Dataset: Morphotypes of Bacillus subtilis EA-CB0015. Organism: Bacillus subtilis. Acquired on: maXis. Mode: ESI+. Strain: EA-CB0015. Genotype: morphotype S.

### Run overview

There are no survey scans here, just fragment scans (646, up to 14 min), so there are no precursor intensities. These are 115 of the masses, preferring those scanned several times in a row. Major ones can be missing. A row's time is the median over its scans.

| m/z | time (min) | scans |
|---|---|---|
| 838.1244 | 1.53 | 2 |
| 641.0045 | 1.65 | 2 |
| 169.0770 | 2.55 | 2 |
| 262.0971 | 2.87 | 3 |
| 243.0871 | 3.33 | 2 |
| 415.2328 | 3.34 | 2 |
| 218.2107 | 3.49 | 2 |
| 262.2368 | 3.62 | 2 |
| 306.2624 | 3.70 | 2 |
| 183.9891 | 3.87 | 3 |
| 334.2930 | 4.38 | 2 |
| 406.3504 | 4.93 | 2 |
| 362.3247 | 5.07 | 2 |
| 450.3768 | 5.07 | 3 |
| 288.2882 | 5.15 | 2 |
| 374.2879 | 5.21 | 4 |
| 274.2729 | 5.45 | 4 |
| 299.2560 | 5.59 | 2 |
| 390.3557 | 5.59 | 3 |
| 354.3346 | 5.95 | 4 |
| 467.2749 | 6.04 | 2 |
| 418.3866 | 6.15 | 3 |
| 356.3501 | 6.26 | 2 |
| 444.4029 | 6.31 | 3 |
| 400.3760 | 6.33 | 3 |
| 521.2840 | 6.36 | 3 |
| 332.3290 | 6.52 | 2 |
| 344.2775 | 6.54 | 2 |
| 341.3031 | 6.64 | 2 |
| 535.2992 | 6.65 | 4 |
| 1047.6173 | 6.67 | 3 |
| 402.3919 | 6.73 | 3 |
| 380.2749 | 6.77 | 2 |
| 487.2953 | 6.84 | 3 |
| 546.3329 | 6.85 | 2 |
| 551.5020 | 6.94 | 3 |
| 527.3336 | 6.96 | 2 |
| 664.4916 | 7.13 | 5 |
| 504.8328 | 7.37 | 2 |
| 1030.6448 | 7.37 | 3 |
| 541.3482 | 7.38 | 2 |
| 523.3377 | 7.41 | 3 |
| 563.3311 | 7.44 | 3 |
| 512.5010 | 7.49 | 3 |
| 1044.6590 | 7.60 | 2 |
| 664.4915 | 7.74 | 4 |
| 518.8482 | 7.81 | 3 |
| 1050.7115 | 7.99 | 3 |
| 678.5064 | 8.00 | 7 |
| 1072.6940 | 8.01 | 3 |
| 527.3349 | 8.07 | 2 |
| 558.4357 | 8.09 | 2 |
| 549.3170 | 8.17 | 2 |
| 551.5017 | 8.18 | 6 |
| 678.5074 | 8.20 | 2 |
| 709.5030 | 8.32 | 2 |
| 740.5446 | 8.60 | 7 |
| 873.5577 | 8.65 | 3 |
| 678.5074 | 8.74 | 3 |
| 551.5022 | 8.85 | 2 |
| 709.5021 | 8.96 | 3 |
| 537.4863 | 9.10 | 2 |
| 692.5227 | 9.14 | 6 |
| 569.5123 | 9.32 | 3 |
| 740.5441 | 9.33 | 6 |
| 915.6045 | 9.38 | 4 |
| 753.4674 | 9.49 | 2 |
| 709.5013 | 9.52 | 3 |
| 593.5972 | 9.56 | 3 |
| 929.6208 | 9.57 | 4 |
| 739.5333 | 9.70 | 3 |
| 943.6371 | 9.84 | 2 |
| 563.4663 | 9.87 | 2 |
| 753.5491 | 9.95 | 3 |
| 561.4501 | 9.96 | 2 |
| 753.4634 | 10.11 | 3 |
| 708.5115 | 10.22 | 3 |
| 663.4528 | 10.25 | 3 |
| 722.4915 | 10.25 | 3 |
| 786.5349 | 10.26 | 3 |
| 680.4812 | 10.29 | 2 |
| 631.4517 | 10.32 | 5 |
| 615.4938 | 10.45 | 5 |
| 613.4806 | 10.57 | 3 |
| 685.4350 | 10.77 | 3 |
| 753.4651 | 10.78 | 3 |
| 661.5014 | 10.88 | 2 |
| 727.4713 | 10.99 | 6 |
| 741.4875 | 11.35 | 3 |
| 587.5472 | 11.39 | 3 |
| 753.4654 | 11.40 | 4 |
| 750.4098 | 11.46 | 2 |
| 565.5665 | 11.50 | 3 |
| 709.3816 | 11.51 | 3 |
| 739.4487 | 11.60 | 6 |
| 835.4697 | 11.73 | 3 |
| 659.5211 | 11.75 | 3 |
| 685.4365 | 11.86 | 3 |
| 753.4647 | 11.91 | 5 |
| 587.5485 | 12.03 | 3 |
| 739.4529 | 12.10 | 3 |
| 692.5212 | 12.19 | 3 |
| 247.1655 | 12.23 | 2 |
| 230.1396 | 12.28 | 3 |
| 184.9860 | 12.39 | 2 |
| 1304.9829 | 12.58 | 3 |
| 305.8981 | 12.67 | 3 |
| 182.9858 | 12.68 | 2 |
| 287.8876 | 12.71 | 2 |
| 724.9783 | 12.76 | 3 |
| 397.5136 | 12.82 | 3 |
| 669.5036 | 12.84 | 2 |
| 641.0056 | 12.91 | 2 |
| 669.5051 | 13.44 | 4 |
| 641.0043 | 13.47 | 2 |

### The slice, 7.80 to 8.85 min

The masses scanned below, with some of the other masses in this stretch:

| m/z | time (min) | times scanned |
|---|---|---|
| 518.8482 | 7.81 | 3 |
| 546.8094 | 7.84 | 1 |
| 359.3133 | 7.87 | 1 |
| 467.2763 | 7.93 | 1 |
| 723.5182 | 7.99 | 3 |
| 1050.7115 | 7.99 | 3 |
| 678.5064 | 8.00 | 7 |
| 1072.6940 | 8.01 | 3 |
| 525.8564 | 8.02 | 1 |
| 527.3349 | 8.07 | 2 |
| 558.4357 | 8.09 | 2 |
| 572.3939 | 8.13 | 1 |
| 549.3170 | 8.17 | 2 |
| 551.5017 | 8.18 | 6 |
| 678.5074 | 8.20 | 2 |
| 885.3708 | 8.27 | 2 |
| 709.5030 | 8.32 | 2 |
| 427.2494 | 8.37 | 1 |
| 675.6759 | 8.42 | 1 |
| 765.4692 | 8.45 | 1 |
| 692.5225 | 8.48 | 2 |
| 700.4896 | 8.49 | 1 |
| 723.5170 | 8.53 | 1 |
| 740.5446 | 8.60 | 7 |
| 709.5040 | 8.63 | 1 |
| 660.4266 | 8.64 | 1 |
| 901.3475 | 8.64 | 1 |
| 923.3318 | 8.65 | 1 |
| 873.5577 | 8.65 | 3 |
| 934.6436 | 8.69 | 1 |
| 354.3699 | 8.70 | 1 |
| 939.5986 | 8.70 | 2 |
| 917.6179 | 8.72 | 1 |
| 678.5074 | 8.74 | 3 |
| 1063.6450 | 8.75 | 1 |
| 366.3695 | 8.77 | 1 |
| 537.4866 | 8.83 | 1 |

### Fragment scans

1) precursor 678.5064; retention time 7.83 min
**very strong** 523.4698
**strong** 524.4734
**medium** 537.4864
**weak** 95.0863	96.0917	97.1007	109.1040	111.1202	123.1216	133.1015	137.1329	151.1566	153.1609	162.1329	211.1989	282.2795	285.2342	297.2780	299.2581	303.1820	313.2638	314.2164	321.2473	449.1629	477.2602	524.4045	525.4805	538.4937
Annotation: The ion is C36H73NO8P+. Estimated probability 0.98. Class: Glycerophospholipids.
Peaks: m/z 537.4864 C34H65O4+ | m/z 299.2581 C18H35O3+ | m/z 95.0863 C7H11+

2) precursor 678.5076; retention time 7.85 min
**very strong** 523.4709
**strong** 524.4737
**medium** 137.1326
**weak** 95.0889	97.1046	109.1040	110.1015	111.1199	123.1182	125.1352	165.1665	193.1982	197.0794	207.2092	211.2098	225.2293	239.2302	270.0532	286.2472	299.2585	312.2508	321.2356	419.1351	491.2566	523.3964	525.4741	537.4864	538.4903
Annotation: The ion is C36H73NO8P+. Estimated probability 0.98.
Peaks: m/z 537.4864 C34H65O4+ | m/z 523.4709 C33H63O4+ | m/z 299.2585 C18H35O3+ | m/z 137.1326 C10H17+ | m/z 123.1182 C9H15+

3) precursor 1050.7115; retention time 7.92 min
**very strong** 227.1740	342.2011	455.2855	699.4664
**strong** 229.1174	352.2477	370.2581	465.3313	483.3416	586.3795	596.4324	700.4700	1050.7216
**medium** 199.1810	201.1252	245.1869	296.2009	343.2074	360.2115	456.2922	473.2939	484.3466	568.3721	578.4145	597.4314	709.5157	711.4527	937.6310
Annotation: Ion C54H96N7O13+, likely [M+H]+ of C54H95N7O13; structure open. Estimated probability 0.98.
Peaks: m/z 1050.7216 precursor | m/z 296.2009 C20H26NO+ | m/z 245.1869 C12H25N2O3+ | m/z 201.1252 C9H17N2O3+ | m/z 199.1810 C11H23N2O+

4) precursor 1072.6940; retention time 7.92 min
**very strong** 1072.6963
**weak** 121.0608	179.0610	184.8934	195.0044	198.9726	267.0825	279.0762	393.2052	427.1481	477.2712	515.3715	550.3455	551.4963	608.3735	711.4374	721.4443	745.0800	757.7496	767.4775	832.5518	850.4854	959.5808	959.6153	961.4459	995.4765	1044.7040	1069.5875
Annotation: Comes out with scan 3, and the two masses fit one molecule, C54H95N7O13, as [M+H]+ there and [M+Na]+ here. The ion is then C54H95N7NaO13+.
Peaks: m/z 1072.6963 precursor | m/z 1044.7040 C53H95N7NaO12+ (loss of CO) | m/z 179.0610 C12H7N2+ | m/z 121.0608 C3H9N2O3+

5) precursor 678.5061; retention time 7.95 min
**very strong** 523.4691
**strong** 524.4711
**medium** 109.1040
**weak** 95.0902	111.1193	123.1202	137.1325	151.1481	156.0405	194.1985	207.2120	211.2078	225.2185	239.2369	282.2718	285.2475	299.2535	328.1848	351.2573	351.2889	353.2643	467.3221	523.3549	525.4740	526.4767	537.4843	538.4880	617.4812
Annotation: The ion is C36H73NO8P+. Estimated probability 0.98. Class: Glycerophospholipids.
Peaks: m/z 239.2369 C16H31O+ | m/z 207.2120 C15H27+

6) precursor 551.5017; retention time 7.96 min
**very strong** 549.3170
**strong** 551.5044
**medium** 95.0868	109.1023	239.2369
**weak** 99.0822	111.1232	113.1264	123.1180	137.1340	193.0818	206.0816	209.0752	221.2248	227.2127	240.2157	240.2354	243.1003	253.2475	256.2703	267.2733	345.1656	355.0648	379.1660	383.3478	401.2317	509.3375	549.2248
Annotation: Best ion formula, uncertain: C35H67O4+.

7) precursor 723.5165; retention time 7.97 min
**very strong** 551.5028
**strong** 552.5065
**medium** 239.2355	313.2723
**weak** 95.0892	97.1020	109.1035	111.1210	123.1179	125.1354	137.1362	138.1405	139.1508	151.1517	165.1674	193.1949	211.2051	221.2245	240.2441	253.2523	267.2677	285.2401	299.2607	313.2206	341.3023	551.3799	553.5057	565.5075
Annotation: Ion C38H76O10P+, likely [M+H]+ of C38H75O10P; structure open. Estimated probability 0.97.
Peaks: m/z 551.5028 C35H67O4+ | m/z 313.2723 C19H37O3+ | m/z 239.2355 C16H31O+

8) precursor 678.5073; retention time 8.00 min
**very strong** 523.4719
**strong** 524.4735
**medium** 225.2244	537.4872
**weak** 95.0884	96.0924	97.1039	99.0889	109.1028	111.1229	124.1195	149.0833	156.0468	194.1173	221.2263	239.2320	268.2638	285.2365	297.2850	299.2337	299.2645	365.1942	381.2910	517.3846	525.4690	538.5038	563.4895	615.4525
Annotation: The ion is C36H73NO8P+. Estimated probability 0.98.
Peaks: m/z 537.4872 C34H65O4+ | m/z 523.4719 C33H63O4+ | m/z 109.1028 C8H13+

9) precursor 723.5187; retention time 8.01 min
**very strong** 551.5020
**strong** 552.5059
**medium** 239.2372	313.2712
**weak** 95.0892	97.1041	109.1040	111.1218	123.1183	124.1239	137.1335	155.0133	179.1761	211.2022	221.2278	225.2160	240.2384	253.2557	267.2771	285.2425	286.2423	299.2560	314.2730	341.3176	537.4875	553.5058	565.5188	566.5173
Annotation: Ion C38H76O10P+, likely [M+H]+ of C38H75O10P; structure open. Estimated probability 0.97.
Peaks: m/z 551.5020 C35H67O4+ | m/z 239.2372 C16H31O+

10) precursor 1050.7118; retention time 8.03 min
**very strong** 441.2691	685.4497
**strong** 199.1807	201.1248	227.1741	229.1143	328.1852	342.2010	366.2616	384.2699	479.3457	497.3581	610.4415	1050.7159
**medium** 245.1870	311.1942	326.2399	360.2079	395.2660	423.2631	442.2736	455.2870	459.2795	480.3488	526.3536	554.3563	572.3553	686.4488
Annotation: [M+H]+ of C54H95N7O13; probably Surfactin D, CC(C)CCCCCCCCCCC1CC(=O)NC(CCC(=O)O)C(=O)NC(CC(C)C)C(=O)NC(CC(C)C)C(=O)NC(C(C)C)C(=O)NC(CC(=O)O)C(=O)NC(CC(C)C)C(=O)NC(CC(C)C)C(=O)O1 or a near isomer. Estimated probability 0.89. Class: Peptidomimetics.
Peaks: m/z 1050.7159 precursor | m/z 326.2399 C12H32N5O5+ | m/z 311.1942 C11H27N4O6+ | m/z 245.1870 C12H25N2O3+ | m/z 229.1143 C5H17N4O6+ | m/z 201.1248 C9H17N2O3+ | m/z 199.1807 C11H23N2O+
Ranked candidates for C54H95N7O13 [M+H]+: Surfactin D, CC(C)CCCCCCCCCCC1CC(=O)NC(CCC(=O)O)C(=O)NC(CC(C)C)C(=O)NC(CC(C)C)C(=O)NC(C(C)C)C(=O)NC(CC(=O)O)C(=O)NC(CC(C)C)C(=O)NC(CC(C)C)C(=O)O1 (5%) | CCCCCCCCCCCCCC1CC(=O)NC(CCC(=O)O)C(=O)NC(CC(C)C)C(=O)NC(CC(C)C)C(=O)NC(C(C)C)C(=O)NC(CC(=O)O)C(=O)NC(CC(C)C)C(=O)NC(CC(C)C)C(=O)O1 (in silico) (4%) | CCCC1NC(=O)C(CCC(=O)O)NC(=O)CC(CCCCCCCCCCCC(C)C)OC(=O)C(C(C)C)NC(=O)C(CC(C)C)NC(=O)C(CC(=O)O)NC(=O)C(CC(C)C)NC(=O)C(CC(C)C)NC1=O (4%) | other (87%)

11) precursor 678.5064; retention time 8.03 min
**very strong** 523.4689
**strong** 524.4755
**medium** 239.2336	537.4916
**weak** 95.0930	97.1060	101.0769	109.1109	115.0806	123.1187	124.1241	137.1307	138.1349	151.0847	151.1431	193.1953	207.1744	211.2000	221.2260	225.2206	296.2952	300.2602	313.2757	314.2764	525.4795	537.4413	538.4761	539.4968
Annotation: The ion is C36H73NO8P+. Estimated probability 0.98.
Peaks: m/z 537.4916 C34H65O4+ | m/z 313.2757 C19H37O3+ | m/z 225.2206 C15H29O+ | m/z 193.1953 C14H25+

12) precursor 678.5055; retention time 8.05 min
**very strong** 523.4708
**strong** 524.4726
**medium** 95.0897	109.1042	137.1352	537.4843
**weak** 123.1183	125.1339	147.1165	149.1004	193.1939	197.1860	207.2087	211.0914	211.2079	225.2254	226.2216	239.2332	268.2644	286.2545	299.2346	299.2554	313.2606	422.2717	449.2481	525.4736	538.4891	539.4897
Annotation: The ion is C36H73NO8P+. Estimated probability 0.98. Class: Glycerophospholipids.
Peaks: m/z 523.4708 C33H63O4+ | m/z 193.1939 C14H25+ | m/z 123.1183 C9H15+

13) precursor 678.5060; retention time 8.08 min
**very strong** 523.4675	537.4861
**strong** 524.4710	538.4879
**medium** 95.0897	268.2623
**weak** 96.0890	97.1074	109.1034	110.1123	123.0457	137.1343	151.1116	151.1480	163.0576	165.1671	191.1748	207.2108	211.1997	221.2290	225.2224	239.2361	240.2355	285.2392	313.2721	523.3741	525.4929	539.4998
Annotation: Level 3: PE 31:0 | C36H72NO8P | [M+H]+.
Peaks: m/z 537.4861 C34H65O4+ | m/z 525.4929 C33H65O4+ | m/z 523.3741 C27H56O7P+ | m/z 313.2721 C19H37O3+ | m/z 268.2623 C17H34NO+ | m/z 239.2361 C16H31O+ | m/z 225.2224 C15H29O+ | m/z 207.2108 C15H27+ | m/z 151.1480 C11H19+ | m/z 151.1116 C10H15O+ | m/z 137.1343 C10H17+

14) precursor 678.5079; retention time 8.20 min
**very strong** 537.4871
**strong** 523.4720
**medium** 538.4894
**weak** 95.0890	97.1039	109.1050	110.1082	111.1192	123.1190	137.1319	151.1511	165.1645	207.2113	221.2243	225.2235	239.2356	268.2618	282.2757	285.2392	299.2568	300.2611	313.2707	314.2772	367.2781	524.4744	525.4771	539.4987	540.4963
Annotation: Lipid: PE 31:0 (C36H72NO8P, [M+H]+).
Peaks: m/z 537.4871 C34H65O4+ | m/z 523.4720 C33H63O4+ | m/z 299.2568 C18H35O3+ | m/z 268.2618 C17H34NO+

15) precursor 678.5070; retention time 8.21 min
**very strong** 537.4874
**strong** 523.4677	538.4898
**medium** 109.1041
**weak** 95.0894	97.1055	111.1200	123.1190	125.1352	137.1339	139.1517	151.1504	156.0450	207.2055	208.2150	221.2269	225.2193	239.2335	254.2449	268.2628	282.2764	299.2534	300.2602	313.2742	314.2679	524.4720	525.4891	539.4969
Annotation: Level 3: PE 31:0 | C36H72NO8P | [M+H]+.
Peaks: m/z 537.4874 C34H65O4+ | m/z 313.2742 C19H37O3+ | m/z 268.2628 C17H34NO+

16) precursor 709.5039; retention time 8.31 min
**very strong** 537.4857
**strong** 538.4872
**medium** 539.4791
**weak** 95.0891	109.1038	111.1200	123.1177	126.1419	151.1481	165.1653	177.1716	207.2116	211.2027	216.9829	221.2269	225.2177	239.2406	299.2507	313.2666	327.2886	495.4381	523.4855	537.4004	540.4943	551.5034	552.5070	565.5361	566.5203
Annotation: Ion C37H74O10P+, likely [M+H]+ of C37H73O10P; structure open. Estimated probability 0.93. Class: Glycerophospholipids.
Peaks: m/z 551.5034 C35H67O4+ | m/z 327.2886 C20H39O3+ | m/z 221.2269 C16H29+ | m/z 151.1481 C11H19+ | m/z 123.1177 C9H15+

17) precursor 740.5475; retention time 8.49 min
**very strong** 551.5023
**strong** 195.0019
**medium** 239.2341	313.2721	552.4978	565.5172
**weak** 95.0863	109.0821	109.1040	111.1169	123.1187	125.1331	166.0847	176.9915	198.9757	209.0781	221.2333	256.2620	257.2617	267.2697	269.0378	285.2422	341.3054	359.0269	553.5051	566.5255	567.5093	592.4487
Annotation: The ion is C38H79NO10P+. A better scan would help confirm this. Estimated probability 0.96.
Peaks: m/z 552.4978 C34H66NO4+ | m/z 551.5023 C35H67O4+ | m/z 313.2721 C19H37O3+ | m/z 267.2697 C18H35O+ | m/z 256.2620 C16H34NO+ | m/z 95.0863 C7H11+

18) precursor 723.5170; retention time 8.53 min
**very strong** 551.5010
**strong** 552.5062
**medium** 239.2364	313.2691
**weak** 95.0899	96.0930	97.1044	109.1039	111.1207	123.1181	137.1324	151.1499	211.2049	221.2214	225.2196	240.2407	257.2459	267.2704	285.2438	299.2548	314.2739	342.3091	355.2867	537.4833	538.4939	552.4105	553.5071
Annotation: Ion C38H76O10P+, likely [M+H]+ of C38H75O10P; structure open. Estimated probability 0.97. Class: Glycerophospholipids.
Peaks: m/z 239.2364 C16H31O+

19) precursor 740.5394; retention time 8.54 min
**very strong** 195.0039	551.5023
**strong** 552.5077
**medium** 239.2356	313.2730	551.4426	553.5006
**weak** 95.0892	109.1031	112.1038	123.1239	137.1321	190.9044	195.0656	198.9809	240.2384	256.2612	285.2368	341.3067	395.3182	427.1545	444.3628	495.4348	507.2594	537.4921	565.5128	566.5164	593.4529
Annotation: Level 3: PG 32:0 | C38H75O10P | [M+NH4]+.
Peaks: m/z 593.4529 C32H66O7P+ | m/z 566.5164 C35H68NO4+ | m/z 551.5023 C35H67O4+ | m/z 551.4426 C30H64O6P+ | m/z 341.3067 C21H41O3+ | m/z 313.2730 C19H37O3+ | m/z 239.2356 C16H31O+

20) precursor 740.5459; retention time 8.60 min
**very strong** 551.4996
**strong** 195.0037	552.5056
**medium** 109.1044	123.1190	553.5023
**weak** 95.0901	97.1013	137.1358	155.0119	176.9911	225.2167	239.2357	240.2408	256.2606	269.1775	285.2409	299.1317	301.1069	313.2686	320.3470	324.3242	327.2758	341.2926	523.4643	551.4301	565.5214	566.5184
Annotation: Lipid: PG 32:0 (C38H75O10P, [M+NH4]+).
Peaks: m/z 565.5214 C36H69O4+ | m/z 285.2409 C17H33O3+ | m/z 239.2357 C16H31O+

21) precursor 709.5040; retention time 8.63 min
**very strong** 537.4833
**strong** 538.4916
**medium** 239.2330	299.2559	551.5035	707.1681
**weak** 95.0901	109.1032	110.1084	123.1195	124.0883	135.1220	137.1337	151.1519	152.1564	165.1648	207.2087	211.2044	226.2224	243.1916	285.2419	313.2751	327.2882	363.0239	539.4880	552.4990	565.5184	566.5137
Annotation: Ion C37H74O10P+, likely [M+H]+ of C37H73O10P; structure open. Estimated probability 0.94.
Peaks: m/z 565.5184 C36H69O4+ | m/z 551.5035 C35H67O4+ | m/z 313.2751 C19H37O3+ | m/z 137.1337 C10H17+

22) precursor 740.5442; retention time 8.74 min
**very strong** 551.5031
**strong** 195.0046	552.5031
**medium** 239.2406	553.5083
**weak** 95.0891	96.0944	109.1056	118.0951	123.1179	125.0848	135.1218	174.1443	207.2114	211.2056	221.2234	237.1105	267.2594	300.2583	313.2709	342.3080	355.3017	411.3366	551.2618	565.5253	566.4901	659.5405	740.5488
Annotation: The ion is C38H79NO10P+. Estimated probability 1.00.
Peaks: m/z 740.5488 precursor | m/z 566.4901 C31H69NO5P+ | m/z 565.5253 C36H69O4+ | m/z 552.5031 C34H66NO4+ | m/z 551.5031 C35H67O4+ | m/z 211.2056 C14H27O+ | m/z 207.2114 C15H27+ | m/z 195.0046 C5H8O6P+ | m/z 123.1179 C9H15+

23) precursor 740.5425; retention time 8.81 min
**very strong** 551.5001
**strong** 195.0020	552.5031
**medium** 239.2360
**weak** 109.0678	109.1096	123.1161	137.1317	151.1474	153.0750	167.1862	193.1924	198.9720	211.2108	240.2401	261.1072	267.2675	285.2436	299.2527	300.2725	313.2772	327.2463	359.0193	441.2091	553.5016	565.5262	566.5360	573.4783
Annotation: The ion is C38H79NO10P+. Estimated probability 0.92. Class: Glycerophospholipids.
Peaks: m/z 285.2436 C17H33O3+ | m/z 239.2360 C16H31O+ | m/z 153.0750 C5H13O5+ | m/z 151.1474 C11H19+ | m/z 137.1317 C10H17+

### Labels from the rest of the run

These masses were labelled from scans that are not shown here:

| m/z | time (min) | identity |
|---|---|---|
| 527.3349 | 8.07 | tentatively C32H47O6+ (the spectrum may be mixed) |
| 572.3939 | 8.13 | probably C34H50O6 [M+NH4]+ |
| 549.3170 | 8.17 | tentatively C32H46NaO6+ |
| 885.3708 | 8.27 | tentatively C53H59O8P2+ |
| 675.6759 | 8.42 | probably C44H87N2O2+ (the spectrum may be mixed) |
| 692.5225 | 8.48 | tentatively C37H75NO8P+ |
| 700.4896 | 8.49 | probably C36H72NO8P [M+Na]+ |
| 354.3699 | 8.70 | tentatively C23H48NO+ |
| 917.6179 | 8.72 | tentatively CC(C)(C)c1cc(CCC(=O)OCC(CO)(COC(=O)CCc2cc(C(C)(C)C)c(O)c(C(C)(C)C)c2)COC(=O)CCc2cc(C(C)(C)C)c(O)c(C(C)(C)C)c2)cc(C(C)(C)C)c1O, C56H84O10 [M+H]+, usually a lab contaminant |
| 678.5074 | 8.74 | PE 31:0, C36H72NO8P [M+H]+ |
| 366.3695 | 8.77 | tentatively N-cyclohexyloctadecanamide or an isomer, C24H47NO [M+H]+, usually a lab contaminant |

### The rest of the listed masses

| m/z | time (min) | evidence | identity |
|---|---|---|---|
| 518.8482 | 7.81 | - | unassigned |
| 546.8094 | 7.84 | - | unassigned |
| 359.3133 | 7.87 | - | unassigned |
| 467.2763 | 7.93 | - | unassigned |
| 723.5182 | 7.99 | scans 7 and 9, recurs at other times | probably C38H75O10P [M+H]+ (perhaps background, or a peak's tail) |
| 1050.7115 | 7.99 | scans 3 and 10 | likely Surfactin D or an isomer, C54H95N7O13 [M+H]+ |
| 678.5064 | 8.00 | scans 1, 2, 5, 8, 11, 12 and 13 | PE 31:0, C36H72NO8P [M+H]+ |
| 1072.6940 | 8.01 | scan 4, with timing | probably [M+Na]+ of the molecule that gives 1050.7115 (likely Surfactin D or an isomer) |
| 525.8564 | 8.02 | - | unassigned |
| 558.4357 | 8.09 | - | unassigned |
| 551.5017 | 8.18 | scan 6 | tentatively C35H67O4+ |
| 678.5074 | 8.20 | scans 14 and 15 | PE 31:0, C36H72NO8P [M+H]+ |
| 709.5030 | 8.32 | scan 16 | probably C37H73O10P [M+H]+ |
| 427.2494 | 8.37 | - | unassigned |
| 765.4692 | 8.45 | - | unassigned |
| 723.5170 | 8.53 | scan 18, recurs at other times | probably C38H75O10P [M+H]+ (perhaps background, or a peak's tail) |
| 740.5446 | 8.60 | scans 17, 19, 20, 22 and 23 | PG 32:0 or its isomer BMP, C38H75O10P [M+NH4]+ |
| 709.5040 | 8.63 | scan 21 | probably C37H73O10P [M+H]+ |
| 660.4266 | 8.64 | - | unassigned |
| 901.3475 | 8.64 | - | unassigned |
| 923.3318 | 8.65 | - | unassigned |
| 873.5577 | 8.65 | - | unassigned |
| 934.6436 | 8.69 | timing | probably [M+NH4]+ of the molecule that gives 917.6179 (C56H84O10), usually a lab contaminant |
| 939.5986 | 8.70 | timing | probably [M+Na]+ of the molecule that gives 917.6179 (C56H84O10), usually a lab contaminant |
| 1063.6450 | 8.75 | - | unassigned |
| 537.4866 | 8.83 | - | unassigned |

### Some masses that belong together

- At 7.99 min, 2 masses probably come from one molecule, likely Surfactin D or an isomer (C54H95N7O13): 1050.7115 [M+H]+ and 1072.6940 [M+Na]+.
- At 8.72 min, 3 masses probably come from one molecule, tentatively CC(C)(C)c1cc(CCC(=O)OCC(CO)(COC(=O)CCc2cc(C(C)(C)C)c(O)c(C(C)(C)C)c2)COC(=O)CCc2cc(C(C)(C)C)c(O)c(C(C)(C)C)c2)cc(C(C)(C)C)c1O (C56H84O10), usually a lab contaminant: 917.6179 [M+H]+, 939.5986 [M+Na]+ and 934.6436 [M+NH4]+.